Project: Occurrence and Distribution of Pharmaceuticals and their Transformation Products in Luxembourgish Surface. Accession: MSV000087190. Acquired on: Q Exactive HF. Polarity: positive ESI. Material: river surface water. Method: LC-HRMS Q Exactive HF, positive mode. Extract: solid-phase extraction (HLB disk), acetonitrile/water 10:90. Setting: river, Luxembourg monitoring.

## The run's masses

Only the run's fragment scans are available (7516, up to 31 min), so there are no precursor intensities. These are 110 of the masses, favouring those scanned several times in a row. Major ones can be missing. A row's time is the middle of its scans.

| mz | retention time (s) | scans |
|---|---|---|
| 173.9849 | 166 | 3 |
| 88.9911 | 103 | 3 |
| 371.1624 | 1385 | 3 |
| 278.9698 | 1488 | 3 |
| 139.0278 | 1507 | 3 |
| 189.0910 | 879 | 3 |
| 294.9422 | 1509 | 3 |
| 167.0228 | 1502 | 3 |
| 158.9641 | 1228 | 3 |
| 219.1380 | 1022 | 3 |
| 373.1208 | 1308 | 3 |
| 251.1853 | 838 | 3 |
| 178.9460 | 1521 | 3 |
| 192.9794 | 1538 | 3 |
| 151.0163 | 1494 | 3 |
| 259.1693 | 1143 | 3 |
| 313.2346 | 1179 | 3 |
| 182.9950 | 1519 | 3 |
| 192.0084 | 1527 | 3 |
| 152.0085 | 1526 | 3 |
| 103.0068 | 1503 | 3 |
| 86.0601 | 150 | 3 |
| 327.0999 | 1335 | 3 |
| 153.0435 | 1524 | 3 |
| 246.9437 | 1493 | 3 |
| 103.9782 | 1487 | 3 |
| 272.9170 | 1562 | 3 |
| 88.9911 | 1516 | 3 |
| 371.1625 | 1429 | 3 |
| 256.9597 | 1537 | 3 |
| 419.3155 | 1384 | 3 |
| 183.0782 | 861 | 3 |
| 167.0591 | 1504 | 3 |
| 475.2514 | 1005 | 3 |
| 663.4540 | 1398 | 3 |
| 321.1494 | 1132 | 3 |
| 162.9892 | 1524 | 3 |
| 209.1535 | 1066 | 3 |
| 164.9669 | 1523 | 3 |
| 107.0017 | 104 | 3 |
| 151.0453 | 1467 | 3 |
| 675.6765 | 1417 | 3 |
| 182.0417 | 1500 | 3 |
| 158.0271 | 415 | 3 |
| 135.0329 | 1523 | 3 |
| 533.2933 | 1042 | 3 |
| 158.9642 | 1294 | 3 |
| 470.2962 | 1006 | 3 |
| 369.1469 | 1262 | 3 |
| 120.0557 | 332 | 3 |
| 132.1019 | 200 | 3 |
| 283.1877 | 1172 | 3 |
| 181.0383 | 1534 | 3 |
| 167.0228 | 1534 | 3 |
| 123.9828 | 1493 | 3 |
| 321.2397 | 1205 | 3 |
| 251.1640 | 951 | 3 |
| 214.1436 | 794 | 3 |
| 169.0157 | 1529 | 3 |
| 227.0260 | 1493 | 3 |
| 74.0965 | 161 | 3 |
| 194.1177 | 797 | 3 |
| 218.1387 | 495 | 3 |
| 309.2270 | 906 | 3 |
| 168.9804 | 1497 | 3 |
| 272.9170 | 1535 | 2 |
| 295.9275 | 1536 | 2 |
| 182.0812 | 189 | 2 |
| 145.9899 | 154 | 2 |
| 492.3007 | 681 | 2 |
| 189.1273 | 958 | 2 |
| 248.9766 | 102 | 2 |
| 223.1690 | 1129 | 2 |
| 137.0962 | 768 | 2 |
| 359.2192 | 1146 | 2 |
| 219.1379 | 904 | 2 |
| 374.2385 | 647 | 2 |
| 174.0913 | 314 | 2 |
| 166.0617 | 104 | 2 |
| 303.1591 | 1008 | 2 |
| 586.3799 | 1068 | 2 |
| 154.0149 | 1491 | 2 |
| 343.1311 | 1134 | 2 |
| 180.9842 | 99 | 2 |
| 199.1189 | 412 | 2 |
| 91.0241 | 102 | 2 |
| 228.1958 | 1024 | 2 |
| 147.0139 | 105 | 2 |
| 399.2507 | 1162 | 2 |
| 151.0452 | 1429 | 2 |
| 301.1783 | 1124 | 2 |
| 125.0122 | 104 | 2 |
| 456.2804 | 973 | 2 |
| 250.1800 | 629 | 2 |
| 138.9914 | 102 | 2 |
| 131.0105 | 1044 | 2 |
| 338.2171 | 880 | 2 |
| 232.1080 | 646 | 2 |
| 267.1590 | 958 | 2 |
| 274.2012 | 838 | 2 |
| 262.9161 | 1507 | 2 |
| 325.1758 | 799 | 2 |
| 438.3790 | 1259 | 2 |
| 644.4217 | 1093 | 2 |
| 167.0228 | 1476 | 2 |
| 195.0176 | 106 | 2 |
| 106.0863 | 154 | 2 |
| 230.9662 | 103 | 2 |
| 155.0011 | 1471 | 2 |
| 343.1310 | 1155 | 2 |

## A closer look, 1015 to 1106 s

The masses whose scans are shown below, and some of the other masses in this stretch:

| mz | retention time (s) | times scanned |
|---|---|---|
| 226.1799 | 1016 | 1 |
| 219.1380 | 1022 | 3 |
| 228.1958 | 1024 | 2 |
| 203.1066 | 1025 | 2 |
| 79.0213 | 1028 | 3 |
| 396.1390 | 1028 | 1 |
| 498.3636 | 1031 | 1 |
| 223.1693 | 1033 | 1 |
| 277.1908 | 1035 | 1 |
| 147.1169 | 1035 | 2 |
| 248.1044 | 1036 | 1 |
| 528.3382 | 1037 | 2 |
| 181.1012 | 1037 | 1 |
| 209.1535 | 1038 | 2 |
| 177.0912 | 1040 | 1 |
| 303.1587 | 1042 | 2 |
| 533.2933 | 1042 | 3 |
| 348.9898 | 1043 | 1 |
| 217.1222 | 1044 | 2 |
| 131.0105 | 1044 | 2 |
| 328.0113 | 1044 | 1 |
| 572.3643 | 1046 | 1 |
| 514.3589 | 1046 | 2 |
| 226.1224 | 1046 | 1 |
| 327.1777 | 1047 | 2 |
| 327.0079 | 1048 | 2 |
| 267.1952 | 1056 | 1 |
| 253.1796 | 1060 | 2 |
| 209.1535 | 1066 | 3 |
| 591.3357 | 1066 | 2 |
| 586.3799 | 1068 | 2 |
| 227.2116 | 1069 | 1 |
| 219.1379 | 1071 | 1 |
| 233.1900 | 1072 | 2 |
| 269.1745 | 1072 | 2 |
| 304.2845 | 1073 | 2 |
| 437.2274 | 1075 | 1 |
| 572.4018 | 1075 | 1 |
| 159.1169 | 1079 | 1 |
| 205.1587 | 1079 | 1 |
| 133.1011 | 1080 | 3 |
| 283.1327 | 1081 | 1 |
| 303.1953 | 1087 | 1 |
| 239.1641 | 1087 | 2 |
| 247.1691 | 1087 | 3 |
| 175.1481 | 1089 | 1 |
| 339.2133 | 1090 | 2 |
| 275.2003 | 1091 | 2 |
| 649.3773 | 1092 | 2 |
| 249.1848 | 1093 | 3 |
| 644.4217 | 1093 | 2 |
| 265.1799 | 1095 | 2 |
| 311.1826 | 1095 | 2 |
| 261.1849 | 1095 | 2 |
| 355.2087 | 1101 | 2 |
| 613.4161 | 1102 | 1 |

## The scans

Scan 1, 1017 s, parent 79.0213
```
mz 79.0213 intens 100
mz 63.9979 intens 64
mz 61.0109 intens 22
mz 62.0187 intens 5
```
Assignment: [M+H]+ of C2H6OS: Dimethyl sulfoxide, C[S+](C)[O-]. (p = 0.90).
Chance of each structure for C2H6OS [M+H]+: Dimethyl sulfoxide, C[S+](C)[O-] 0.90; something else 0.10
Assigned peaks: 79.0213: precursor; 61.0109: C2H5S+ (H2O lost)

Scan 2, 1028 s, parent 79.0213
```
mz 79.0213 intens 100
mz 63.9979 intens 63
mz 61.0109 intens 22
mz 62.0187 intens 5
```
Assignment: [M+H]+ of C2H6OS: Dimethyl sulfoxide, C[S+](C)[O-]. (p = 0.90).
Chance of each structure for C2H6OS [M+H]+: Dimethyl sulfoxide, C[S+](C)[O-] 0.90; something else 0.10
Assigned peaks: 79.0213: precursor; 61.0109: C2H5S+ (H2O lost)

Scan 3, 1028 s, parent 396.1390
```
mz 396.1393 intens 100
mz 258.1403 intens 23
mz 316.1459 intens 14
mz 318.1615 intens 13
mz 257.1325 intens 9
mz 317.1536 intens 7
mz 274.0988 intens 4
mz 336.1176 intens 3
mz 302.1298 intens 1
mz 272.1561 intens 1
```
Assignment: Tentatively CC(C)c1nc(N(C)S(C)(=O)=O)nc(-c2ccc(F)cc2)c1CCC(=O)O or a related isomer (C18H22FN3O4S, [M+H]+). (p = 0.52).
Chance of each structure for C18H22FN3O4S [M+H]+: CC(C)c1nc(N(C)S(C)(=O)=O)nc(-c2ccc(F)cc2)c1CCC(=O)O 0.41; CC(=O)OCc1c(-c2ccc(F)cc2)nc(N(C)S(C)(=O)=O)nc1C(C)C (in silico) 0.06; something else 0.53
Assigned peaks: 396.1393: precursor; 336.1176: C16H19FN3O2S+ (C2H4O2 lost); 318.1615: C17H21FN3O2+ (CH2O2S lost); 317.1536: C17H20FN3O2+•; 316.1459: C17H19FN3O2+ (CH4O2S lost); 302.1298: C16H17FN3O2+ (C2H6O2S lost); 272.1561: C16H19FN3+ (C2H4O4S lost); 258.1403: C15H17FN3+ (C3H6O4S lost); 257.1325: C12H21N2O2S+ (C6H2FNO2 lost)

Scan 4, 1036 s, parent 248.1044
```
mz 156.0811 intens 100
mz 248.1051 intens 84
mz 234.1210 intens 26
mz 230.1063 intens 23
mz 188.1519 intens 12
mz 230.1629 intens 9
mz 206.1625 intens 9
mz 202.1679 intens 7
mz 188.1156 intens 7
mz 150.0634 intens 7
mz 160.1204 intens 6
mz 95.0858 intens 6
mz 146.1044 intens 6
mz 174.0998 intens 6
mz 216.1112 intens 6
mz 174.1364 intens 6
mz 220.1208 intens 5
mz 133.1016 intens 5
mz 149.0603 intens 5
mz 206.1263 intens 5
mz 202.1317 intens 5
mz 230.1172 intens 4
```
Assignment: Ion C15H15NNaO+, likely [M+Na]+ of C15H15NO; structure open. This ion alone may not settle the call. (p = 0.92).
Assigned peaks: 248.1051: precursor; 156.0811: C11H10N+ (C4H5NaO lost); 133.1016: C10H13+ (C5H2NNaO lost); 95.0858: C7H11+ (C8H4NNaO lost)

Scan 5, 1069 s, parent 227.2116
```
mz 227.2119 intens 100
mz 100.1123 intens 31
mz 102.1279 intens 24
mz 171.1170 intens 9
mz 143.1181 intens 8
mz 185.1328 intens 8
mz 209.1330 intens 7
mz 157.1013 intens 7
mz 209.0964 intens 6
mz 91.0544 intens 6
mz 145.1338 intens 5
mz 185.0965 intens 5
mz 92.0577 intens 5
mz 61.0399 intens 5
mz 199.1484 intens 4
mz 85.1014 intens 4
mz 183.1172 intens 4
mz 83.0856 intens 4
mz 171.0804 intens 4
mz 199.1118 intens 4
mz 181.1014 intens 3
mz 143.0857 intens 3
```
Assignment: Ion C13H27N2O+, likely [M+H]+ of C13H26N2O; structure open. (p = 0.93).
Chance of each structure for C13H26N2O [M+H]+: 1-cyclohexyl-3-(3-methylpentan-2-yl)urea, CCC(C)C(C)NC(=O)NC1CCCCC1 0.08; 1-cyclohexyl-3-(3,3-dimethylbutan-2-yl)urea, CC(NC(=O)NC1CCCCC1)C(C)(C)C 0.06; something else 0.86
Assigned peaks: 227.2119: precursor; 145.1338: C7H17N2O+ (C6H10 lost); 143.1181: C7H15N2O+ (C6H12 lost); 102.1279: C6H16N+ (C7H11NO lost); 100.1123: C6H14N+ (C7H13NO lost); 91.0544: C7H7+; 85.1014: C6H13+ (C7H14N2O lost); 83.0856: C6H11+ (C7H16N2O lost)

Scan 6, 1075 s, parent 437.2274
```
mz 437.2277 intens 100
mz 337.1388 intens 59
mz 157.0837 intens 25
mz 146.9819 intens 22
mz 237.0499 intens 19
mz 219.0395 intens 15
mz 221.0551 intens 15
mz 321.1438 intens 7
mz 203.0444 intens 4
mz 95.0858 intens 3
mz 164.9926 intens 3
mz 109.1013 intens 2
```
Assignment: Ion C18H39NaO8P+, likely [M+Na]+ of C18H39O8P; structure open. (p = 0.95).
Chance of each structure for C18H39O8P [M+Na]+: bis(2-butoxyethyl) 2-(4-hydroxybutoxy)ethyl phosphate, CCCCOCCOP(=O)(OCCOCCCC)OCCOCCCCO 0.36; bis(2-butoxyethyl) 2-(3-hydroxybutoxy)ethyl phosphate, CCCCOCCOP(=O)(OCCOCCCC)OCCOCCC(C)O 0.25; bis(2-butoxyethyl) 2-(2-hydroxybutoxy)ethyl phosphate, CCCCOCCOP(=O)(OCCOCCCC)OCCOCC(O)CC (in silico) 0.04; something else 0.35
Assigned peaks: 437.2277: precursor; 337.1388: C12H27NaO7P+ (C6H12O lost); 321.1438: C12H27NaO6P+ (C6H12O2 lost); 237.0499: C6H15NaO6P+; 221.0551: C6H15NaO5P+; 219.0395: C6H13NaO5P+; 203.0444: C6H13NaO4P+; 164.9926: C2H7NaO5P+; 157.0837: C6H14NaO3+; 146.9819: C2H5NaO4P+; 109.1013: C8H13+; 95.0858: C7H11+

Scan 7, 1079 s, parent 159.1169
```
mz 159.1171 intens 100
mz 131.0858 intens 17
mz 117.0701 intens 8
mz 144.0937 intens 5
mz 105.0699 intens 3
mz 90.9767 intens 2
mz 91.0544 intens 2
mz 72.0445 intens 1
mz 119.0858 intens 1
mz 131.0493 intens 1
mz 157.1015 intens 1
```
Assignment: The ion is C12H15+. (p = 1.00).
Assigned peaks: 159.1171: precursor; 144.0937: C11H12+•; 131.0858: C10H11+ (C2H4 lost); 119.0858: C9H11+ (C3H4 lost); 117.0701: C9H9+ (C3H6 lost); 105.0699: C8H9+ (C4H6 lost); 91.0544: C7H7+ (C5H8 lost)

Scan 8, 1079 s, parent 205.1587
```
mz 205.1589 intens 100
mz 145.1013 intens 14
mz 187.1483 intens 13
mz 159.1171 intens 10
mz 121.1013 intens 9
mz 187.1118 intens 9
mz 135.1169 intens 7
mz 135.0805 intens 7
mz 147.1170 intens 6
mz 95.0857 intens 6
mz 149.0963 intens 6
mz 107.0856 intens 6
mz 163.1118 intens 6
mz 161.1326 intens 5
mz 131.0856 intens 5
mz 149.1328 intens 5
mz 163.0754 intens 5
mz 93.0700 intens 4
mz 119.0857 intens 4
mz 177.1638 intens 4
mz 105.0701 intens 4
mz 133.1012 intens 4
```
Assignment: The ion is C14H21O+. (p = 1.00).
Assigned peaks: 205.1589: precursor; 187.1483: C14H19+ (H2O lost); 177.1638: C13H21+ (CO lost); 163.1118: C11H15O+ (C3H6 lost); 161.1326: C12H17+ (C2H4O lost); 159.1171: C12H15+ (C2H6O lost); 149.1328: C11H17+ (C3H4O lost); 149.0963: C10H13O+ (C4H8 lost); 147.1170: C11H15+ (C3H6O lost); 145.1013: C11H13+ (C3H8O lost); 135.1169: C10H15+ (C4H6O lost); 135.0805: C9H11O+ (C5H10 lost); 133.1012: C10H13+ (C4H8O lost); 131.0856: C10H11+ (C4H10O lost); 121.1013: C9H13+ (C5H8O lost); 119.0857: C9H11+ (C5H10O lost); 107.0856: C8H11+ (C6H10O lost); 105.0701: C8H9+ (C6H12O lost); 95.0857: C7H11+ (C7H10O lost); 93.0700: C7H9+ (C7H12O lost)

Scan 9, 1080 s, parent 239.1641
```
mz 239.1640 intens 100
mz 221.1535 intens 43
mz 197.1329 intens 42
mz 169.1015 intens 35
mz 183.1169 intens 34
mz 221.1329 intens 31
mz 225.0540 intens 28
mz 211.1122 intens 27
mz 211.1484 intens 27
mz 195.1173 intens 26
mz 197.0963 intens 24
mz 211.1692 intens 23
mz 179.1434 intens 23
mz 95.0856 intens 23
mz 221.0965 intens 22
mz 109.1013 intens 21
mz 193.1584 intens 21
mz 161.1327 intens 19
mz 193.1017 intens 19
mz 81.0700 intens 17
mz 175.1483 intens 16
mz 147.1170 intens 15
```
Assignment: Best ion formula, uncertain: C14H23O3+. (p = 0.78).
Assigned peaks: 239.1640: precursor; 221.1535: C14H21O2+ (H2O lost); 211.1692: C13H23O2+ (CO lost); 193.1584: C13H21O+ (CH2O2 lost); 179.1434: C12H19O+ (C2H4O2 lost); 175.1483: C13H19+ (CH2O2 + H2O lost); 169.1015: C13H13+; 161.1327: C12H17+ (C2H6O3 lost); 147.1170: C11H15+ (C3H8O3 lost); 109.1013: C8H13+ (C6H10O3 lost); 95.0856: C7H11+ (C7H12O3 lost); 81.0700: C6H9+ (C8H14O3 lost)

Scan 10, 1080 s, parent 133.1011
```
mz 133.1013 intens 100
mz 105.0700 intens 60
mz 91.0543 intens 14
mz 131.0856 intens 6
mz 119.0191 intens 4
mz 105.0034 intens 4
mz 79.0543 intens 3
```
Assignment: The ion is C10H13+. (p = 1.00).
Assigned peaks: 133.1013: precursor; 105.0700: C8H9+ (C2H4 lost); 91.0543: C7H7+ (C3H6 lost); 79.0543: C6H7+ (C4H6 lost)

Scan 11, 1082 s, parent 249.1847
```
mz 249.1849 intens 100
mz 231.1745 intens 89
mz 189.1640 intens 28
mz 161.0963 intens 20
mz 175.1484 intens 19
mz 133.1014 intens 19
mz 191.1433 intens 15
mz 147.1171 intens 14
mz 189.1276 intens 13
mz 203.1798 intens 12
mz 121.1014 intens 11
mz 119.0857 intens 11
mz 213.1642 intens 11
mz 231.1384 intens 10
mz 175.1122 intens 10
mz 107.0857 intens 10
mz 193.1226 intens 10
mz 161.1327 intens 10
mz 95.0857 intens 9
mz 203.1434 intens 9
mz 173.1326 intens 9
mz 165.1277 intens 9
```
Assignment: Ion C16H25O2+, likely [M+H]+ of C16H24O2; structure open. (p = 0.78).
Assigned peaks: 249.1849: precursor; 231.1745: C16H23O+ (H2O lost); 213.1642: C16H21+ (2 H2O lost); 203.1798: C15H23+ (CH2O2 lost); 203.1434: C14H19O+ (C2H6O lost); 193.1226: C12H17O2+ (C4H8 lost); 191.1433: C13H19O+ (C3H6O lost); 189.1640: C14H21+ (C2H4O2 lost); 189.1276: C13H17O+ (C3H8O lost); 175.1484: C13H19+ (C3H6O2 lost); 175.1122: C12H15O+ (C4H10O lost); 173.1326: C13H17+ (C3H8O2 lost); 165.1277: C11H17O+ (C5H8O lost); 161.1327: C12H17+ (C4H8O2 lost); 161.0963: C11H13O+ (C5H12O lost); 147.1171: C11H15+ (C5H10O2 lost); 133.1014: C10H13+ (C6H12O2 lost); 121.1014: C9H13+ (C7H12O2 lost); 119.0857: C9H11+ (C7H14O2 lost); 107.0857: C8H11+ (C8H14O2 lost); 95.0857: C7H11+ (C9H14O2 lost)

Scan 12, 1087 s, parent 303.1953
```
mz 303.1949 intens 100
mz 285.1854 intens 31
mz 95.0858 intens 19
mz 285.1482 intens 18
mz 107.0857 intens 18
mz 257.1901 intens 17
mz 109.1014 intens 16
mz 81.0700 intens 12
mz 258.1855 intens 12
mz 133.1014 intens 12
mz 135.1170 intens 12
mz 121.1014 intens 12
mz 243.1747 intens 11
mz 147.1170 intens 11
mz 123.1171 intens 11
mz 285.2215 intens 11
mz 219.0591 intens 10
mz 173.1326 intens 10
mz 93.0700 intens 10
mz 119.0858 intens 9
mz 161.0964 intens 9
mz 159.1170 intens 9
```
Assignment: The ion is C19H27O3+. (p = 0.99).
Assigned peaks: 303.1949: precursor; 285.1854: C19H25O2+ (H2O lost); 257.1901: C18H25O+ (CH2O2 lost); 243.1747: C17H23O+ (C2H4O2 lost); 173.1326: C13H17+ (C6H10O3 lost); 161.0964: C11H13O+ (C8H14O2 lost); 159.1170: C12H15+ (C7H12O3 lost); 147.1170: C11H15+ (C8H12O3 lost); 135.1170: C10H15+ (C9H12O3 lost); 133.1014: C10H13+ (C9H14O3 lost); 123.1171: C9H15+ (C10H12O3 lost); 121.1014: C9H13+ (C10H14O3 lost); 119.0858: C9H11+ (C10H16O3 lost); 109.1014: C8H13+ (C11H14O3 lost); 107.0857: C8H11+ (C11H16O3 lost); 95.0858: C7H11+; 93.0700: C7H9+; 81.0700: C6H9+

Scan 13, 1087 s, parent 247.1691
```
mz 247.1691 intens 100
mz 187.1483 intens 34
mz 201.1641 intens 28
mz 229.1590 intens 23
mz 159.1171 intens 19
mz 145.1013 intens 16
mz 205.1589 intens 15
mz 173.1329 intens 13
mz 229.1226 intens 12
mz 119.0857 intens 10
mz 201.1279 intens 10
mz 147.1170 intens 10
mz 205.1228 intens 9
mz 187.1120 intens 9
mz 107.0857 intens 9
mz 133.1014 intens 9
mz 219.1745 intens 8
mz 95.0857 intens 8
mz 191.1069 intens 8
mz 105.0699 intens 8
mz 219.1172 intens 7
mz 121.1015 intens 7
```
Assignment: The ion is C16H23O2+. (p = 0.99).
Assigned peaks: 247.1691: precursor; 229.1590: C16H21O+ (H2O lost); 219.1745: C15H23O+ (CO lost); 205.1589: C14H21O+ (C2H2O lost); 205.1228: C13H17O2+ (C3H6 lost); 201.1641: C15H21+ (CH2O2 lost); 201.1279: C14H17O+ (C2H6O lost); 191.1069: C12H15O2+ (C4H8 lost); 187.1483: C14H19+ (C2H4O2 lost); 187.1120: C13H15O+ (C3H8O lost); 173.1329: C13H17+ (C3H6O2 lost); 159.1171: C12H15+ (C4H8O2 lost); 147.1170: C11H15+ (C5H8O2 lost); 145.1013: C11H13+ (C5H10O2 lost); 133.1014: C10H13+ (C6H10O2 lost); 121.1015: C9H13+ (C7H10O2 lost); 119.0857: C9H11+ (C7H12O2 lost); 107.0857: C8H11+ (C8H12O2 lost); 105.0699: C8H9+ (C8H14O2 lost); 95.0857: C7H11+ (C9H12O2 lost)

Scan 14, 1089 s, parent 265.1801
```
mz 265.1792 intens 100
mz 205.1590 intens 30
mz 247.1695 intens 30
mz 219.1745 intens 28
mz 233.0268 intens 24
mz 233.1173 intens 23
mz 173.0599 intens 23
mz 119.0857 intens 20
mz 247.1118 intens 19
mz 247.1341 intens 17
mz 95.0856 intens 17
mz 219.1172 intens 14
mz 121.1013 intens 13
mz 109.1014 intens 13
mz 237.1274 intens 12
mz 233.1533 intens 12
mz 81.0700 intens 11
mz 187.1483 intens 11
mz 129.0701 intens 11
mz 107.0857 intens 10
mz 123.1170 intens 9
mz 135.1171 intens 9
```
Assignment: The ion is C16H25O3+. (p = 1.00).
Assigned peaks: 265.1792: precursor; 247.1695: C16H23O2+ (H2O lost); 233.1533: C15H21O2+ (CH4O lost); 219.1745: C15H23O+ (CH2O2 lost); 205.1590: C14H21O+ (C2H4O2 lost); 187.1483: C14H19+ (C2H6O3 lost); 135.1171: C10H15+ (C6H10O3 lost); 129.0701: C10H9+; 123.1170: C9H15+ (C7H10O3 lost); 121.1013: C9H13+ (C7H12O3 lost); 119.0857: C9H11+ (C7H14O3 lost); 109.1014: C8H13+ (C8H12O3 lost); 107.0857: C8H11+ (C8H14O3 lost); 95.0856: C7H11+ (C9H14O3 lost); 81.0700: C6H9+ (C10H16O3 lost)

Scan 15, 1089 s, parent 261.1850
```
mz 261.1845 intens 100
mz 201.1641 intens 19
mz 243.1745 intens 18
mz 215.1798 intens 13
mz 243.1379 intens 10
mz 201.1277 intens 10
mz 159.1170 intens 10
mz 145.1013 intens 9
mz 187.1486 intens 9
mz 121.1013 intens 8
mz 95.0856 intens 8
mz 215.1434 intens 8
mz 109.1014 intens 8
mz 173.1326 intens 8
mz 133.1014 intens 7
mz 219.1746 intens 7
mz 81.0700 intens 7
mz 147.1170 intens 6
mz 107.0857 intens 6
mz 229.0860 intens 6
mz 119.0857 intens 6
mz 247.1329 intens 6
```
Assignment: The ion is C17H25O2+. (p = 0.99).
Assigned peaks: 261.1845: precursor; 243.1745: C17H23O+ (H2O lost); 219.1746: C15H23O+ (C2H2O lost); 215.1798: C16H23+ (CH2O2 lost); 215.1434: C15H19O+ (C2H6O lost); 201.1641: C15H21+ (C2H4O2 lost); 201.1277: C14H17O+ (C3H8O lost); 187.1486: C14H19+ (C3H6O2 lost); 173.1326: C13H17+ (C4H8O2 lost); 159.1170: C12H15+ (C5H10O2 lost); 147.1170: C11H15+ (C6H10O2 lost); 145.1013: C11H13+ (C6H12O2 lost); 133.1014: C10H13+ (C7H12O2 lost); 121.1013: C9H13+ (C8H12O2 lost); 119.0857: C9H11+ (C8H14O2 lost); 109.1014: C8H13+ (C9H12O2 lost); 107.0857: C8H11+ (C9H14O2 lost); 95.0856: C7H11+ (C10H14O2 lost); 81.0700: C6H9+ (C11H16O2 lost)

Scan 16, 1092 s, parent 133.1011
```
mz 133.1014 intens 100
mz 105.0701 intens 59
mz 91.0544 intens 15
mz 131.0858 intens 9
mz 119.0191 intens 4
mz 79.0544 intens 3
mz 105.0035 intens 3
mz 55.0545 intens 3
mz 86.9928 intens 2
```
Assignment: The ion is C10H13+. (p = 1.00).
Assigned peaks: 133.1014: precursor; 105.0701: C8H9+ (C2H4 lost); 91.0544: C7H7+ (C3H6 lost); 79.0544: C6H7+ (C4H6 lost); 55.0545: C4H7+ (C6H6 lost)

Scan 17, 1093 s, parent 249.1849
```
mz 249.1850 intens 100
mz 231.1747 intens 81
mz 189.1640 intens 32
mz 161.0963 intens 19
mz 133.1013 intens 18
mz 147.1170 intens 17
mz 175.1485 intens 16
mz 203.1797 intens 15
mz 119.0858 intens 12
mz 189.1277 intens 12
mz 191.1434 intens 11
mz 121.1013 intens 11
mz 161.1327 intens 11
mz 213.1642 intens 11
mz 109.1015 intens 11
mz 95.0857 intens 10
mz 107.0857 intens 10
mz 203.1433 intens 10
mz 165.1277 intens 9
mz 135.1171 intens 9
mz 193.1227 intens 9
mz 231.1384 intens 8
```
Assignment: Ion C16H25O2+, likely [M+H]+ of C16H24O2; structure open. (p = 0.78).
Assigned peaks: 249.1850: precursor; 231.1747: C16H23O+ (H2O lost); 213.1642: C16H21+ (2 H2O lost); 203.1797: C15H23+ (CH2O2 lost); 203.1433: C14H19O+ (C2H6O lost); 193.1227: C12H17O2+ (C4H8 lost); 191.1434: C13H19O+ (C3H6O lost); 189.1640: C14H21+ (C2H4O2 lost); 189.1277: C13H17O+ (C3H8O lost); 175.1485: C13H19+ (C3H6O2 lost); 165.1277: C11H17O+ (C5H8O lost); 161.1327: C12H17+ (C4H8O2 lost); 161.0963: C11H13O+ (C5H12O lost); 147.1170: C11H15+ (C5H10O2 lost); 135.1171: C10H15+ (C6H10O2 lost); 133.1013: C10H13+ (C6H12O2 lost); 121.1013: C9H13+ (C7H12O2 lost); 119.0858: C9H11+ (C7H14O2 lost); 109.1015: C8H13+ (C8H12O2 lost); 107.0857: C8H11+ (C8H14O2 lost); 95.0857: C7H11+ (C9H14O2 lost)

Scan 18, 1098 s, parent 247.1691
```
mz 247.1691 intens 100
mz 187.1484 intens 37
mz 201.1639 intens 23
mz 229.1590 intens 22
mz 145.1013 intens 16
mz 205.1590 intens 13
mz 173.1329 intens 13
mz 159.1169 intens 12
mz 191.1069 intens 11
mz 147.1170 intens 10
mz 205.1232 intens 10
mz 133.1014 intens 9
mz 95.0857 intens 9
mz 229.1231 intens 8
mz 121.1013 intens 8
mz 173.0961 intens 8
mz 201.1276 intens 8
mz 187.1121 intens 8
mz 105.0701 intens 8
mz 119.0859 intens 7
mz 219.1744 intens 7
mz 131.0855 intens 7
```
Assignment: The ion is C16H23O2+. (p = 0.99).
Assigned peaks: 247.1691: precursor; 229.1590: C16H21O+ (H2O lost); 219.1744: C15H23O+ (CO lost); 205.1590: C14H21O+ (C2H2O lost); 205.1232: C13H17O2+ (C3H6 lost); 201.1639: C15H21+ (CH2O2 lost); 201.1276: C14H17O+ (C2H6O lost); 191.1069: C12H15O2+ (C4H8 lost); 187.1484: C14H19+ (C2H4O2 lost); 187.1121: C13H15O+ (C3H8O lost); 173.1329: C13H17+ (C3H6O2 lost); 173.0961: C12H13O+ (C4H10O lost); 159.1169: C12H15+ (C4H8O2 lost); 147.1170: C11H15+ (C5H8O2 lost); 145.1013: C11H13+ (C5H10O2 lost); 133.1014: C10H13+ (C6H10O2 lost); 131.0855: C10H11+ (C6H12O2 lost); 121.1013: C9H13+ (C7H10O2 lost); 119.0859: C9H11+ (C7H12O2 lost); 105.0701: C8H9+ (C8H14O2 lost); 95.0857: C7H11+ (C9H12O2 lost)

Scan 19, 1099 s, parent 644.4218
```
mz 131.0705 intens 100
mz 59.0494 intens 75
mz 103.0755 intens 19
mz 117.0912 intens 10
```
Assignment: Ion C30H62NO13+, likely [M+NH4]+ of C30H58O13; structure open. (p = 0.89).
Assigned peaks: 131.0705: C6H11O3+; 117.0912: C6H13O2+; 103.0755: C5H11O2+; 59.0494: C3H7O+

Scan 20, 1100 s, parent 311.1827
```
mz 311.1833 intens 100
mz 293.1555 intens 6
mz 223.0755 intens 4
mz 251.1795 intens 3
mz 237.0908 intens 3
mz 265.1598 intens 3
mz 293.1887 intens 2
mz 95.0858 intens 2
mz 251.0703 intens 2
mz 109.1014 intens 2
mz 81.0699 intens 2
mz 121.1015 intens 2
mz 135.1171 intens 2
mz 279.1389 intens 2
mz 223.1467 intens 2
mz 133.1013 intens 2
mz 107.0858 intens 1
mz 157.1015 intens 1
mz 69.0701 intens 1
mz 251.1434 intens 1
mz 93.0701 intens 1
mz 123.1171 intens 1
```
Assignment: Small ions: 157.1015 C12H13+, 135.1171 C10H15+, 133.1013 C10H13+, 123.1171 C9H15+, 121.1015 C9H13+, 109.1014 C8H13+, 107.0858 C8H11+, 95.0858 C7H11+, 93.0701 C7H9+, 81.0699 C6H9+, 69.0701 C5H9+. Formula: undetermined. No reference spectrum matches.

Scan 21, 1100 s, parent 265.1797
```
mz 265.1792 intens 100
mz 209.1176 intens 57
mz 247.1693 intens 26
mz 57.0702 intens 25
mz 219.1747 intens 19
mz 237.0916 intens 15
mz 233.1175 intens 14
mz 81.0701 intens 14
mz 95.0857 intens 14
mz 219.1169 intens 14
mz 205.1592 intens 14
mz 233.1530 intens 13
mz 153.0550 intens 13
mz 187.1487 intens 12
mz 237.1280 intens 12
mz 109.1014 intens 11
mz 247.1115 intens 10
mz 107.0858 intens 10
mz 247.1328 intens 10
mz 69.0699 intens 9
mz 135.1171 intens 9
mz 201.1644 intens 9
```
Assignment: The ion is C16H25O3+. (p = 1.00).
Assigned peaks: 265.1792: precursor; 247.1693: C16H23O2+ (H2O lost); 219.1747: C15H23O+ (CH2O2 lost); 209.1176: C12H17O3+ (C4H8 lost); 205.1592: C14H21O+ (C2H4O2 lost); 201.1644: C15H21+ (CH2O2 + H2O lost); 187.1487: C14H19+ (C2H6O3 lost); 153.0550: C8H9O3+ (C8H16 lost); 135.1171: C10H15+ (C6H10O3 lost); 109.1014: C8H13+ (C8H12O3 lost); 107.0858: C8H11+ (C8H14O3 lost); 95.0857: C7H11+ (C9H14O3 lost); 81.0701: C6H9+ (C10H16O3 lost); 69.0699: C5H9+ (C11H16O3 lost); 57.0702: C4H9+

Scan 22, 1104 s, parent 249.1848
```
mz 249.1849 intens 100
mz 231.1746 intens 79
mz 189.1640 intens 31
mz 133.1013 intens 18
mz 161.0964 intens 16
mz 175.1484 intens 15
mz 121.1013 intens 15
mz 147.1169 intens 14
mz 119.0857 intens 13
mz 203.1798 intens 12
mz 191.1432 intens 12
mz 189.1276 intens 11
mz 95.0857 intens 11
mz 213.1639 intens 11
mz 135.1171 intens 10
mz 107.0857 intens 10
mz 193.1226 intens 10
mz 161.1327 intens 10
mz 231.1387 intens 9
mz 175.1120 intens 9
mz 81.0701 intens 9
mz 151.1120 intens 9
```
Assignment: The ion is C16H25O2+. (p = 1.00).
Assigned peaks: 249.1849: precursor; 231.1746: C16H23O+ (H2O lost); 213.1639: C16H21+ (2 H2O lost); 203.1798: C15H23+ (CH2O2 lost); 193.1226: C12H17O2+ (C4H8 lost); 191.1432: C13H19O+ (C3H6O lost); 189.1640: C14H21+ (C2H4O2 lost); 189.1276: C13H17O+ (C3H8O lost); 175.1484: C13H19+ (C3H6O2 lost); 175.1120: C12H15O+ (C4H10O lost); 161.1327: C12H17+ (C4H8O2 lost); 161.0964: C11H13O+ (C5H12O lost); 151.1120: C10H15O+ (C6H10O lost); 147.1169: C11H15+ (C5H10O2 lost); 135.1171: C10H15+ (C6H10O2 lost); 133.1013: C10H13+ (C6H12O2 lost); 121.1013: C9H13+ (C7H12O2 lost); 119.0857: C9H11+ (C7H14O2 lost); 107.0857: C8H11+ (C8H14O2 lost); 95.0857: C7H11+ (C9H14O2 lost); 81.0701: C6H9+ (C10H16O2 lost)

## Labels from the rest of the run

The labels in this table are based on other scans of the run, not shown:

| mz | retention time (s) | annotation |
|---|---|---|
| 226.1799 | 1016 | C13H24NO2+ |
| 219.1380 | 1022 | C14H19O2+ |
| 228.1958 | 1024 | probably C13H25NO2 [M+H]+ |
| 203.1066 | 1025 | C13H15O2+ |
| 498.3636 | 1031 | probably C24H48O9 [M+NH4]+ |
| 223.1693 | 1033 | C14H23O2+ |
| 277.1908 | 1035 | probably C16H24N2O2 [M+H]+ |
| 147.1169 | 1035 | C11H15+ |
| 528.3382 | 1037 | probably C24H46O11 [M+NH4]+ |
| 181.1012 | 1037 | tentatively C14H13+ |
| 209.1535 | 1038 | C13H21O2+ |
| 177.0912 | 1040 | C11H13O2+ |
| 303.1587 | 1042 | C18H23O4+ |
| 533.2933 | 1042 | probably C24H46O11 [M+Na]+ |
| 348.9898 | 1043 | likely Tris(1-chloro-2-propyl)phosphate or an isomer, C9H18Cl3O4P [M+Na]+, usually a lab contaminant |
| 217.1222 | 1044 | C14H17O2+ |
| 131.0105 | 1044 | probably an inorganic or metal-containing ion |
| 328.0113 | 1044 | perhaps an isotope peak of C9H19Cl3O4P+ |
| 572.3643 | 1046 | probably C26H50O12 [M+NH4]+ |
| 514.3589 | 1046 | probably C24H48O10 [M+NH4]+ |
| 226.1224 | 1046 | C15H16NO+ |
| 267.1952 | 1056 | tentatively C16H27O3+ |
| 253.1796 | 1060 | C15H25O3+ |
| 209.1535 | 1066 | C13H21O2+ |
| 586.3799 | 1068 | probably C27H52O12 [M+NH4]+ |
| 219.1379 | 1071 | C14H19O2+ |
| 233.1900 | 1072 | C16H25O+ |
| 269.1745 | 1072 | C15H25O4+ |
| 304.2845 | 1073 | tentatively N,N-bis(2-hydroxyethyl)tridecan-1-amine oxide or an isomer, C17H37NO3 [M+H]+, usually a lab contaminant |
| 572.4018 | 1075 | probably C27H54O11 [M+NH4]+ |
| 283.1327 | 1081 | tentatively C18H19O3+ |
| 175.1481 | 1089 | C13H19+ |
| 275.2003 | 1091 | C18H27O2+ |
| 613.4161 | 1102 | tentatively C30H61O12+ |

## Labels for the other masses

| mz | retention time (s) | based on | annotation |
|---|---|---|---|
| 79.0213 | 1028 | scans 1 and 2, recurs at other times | Dimethyl sulfoxide, C2H6OS [M+H]+, usually a lab contaminant (perhaps background, or a peak's tail) |
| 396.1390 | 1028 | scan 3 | tentatively CC(C)c1nc(N(C)S(C)(=O)=O)nc(-c2ccc(F)cc2)c1CCC(=O)O or an isomer, C18H22FN3O4S [M+H]+ |
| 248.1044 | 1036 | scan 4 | probably C15H15NO [M+Na]+ |
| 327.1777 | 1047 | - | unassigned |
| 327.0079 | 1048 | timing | probably [M+H]+ of the molecule that gives 348.9898 (likely Tris(1-chloro-2-propyl)phosphate or an isomer), usually a lab contaminant |
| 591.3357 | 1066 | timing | probably [M+Na]+ of the molecule that gives 586.3799 (C27H52O12) |
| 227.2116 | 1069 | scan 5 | probably C13H26N2O [M+H]+ |
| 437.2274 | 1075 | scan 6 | probably C18H39O8P [M+Na]+ |
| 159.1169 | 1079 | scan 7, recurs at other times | C12H15+ (perhaps background, or a peak's tail) |
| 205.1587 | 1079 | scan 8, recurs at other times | C14H21O+ (perhaps background, or a peak's tail) |
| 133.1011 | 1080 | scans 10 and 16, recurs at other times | C10H13+ (perhaps background, or a peak's tail) |
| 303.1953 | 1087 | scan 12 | C19H27O3+ |
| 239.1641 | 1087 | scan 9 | tentatively C14H23O3+ |
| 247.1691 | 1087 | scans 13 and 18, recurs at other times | C16H23O2+ (perhaps background, or a peak's tail) |
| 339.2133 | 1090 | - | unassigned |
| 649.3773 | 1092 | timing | probably [M+Na]+ of the molecule that gives 644.4217 (C30H58O13) |
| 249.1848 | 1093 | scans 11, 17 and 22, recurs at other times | probably C16H24O2 [M+H]+ (perhaps background, or a peak's tail) |
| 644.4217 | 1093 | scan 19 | probably C30H58O13 [M+NH4]+ |
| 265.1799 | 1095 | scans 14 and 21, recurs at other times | C16H25O3+ (perhaps background, or a peak's tail) |
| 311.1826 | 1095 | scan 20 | unassigned |
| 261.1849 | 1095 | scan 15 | C17H25O2+ |
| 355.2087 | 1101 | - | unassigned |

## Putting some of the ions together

- At 1043 s, 2 masses probably come from one molecule, likely Tris(1-chloro-2-propyl)phosphate or an isomer (C9H18Cl3O4P), usually a lab contaminant: 348.9898 [M+Na]+ and 327.0079 [M+H]+.
- At 1068 s, 2 masses probably come from one molecule, C27H52O12: 586.3799 [M+NH4]+ and 591.3357 [M+Na]+.
- At 1093 s, 2 masses probably come from one molecule, C30H58O13: 644.4217 [M+NH4]+ and 649.3773 [M+Na]+.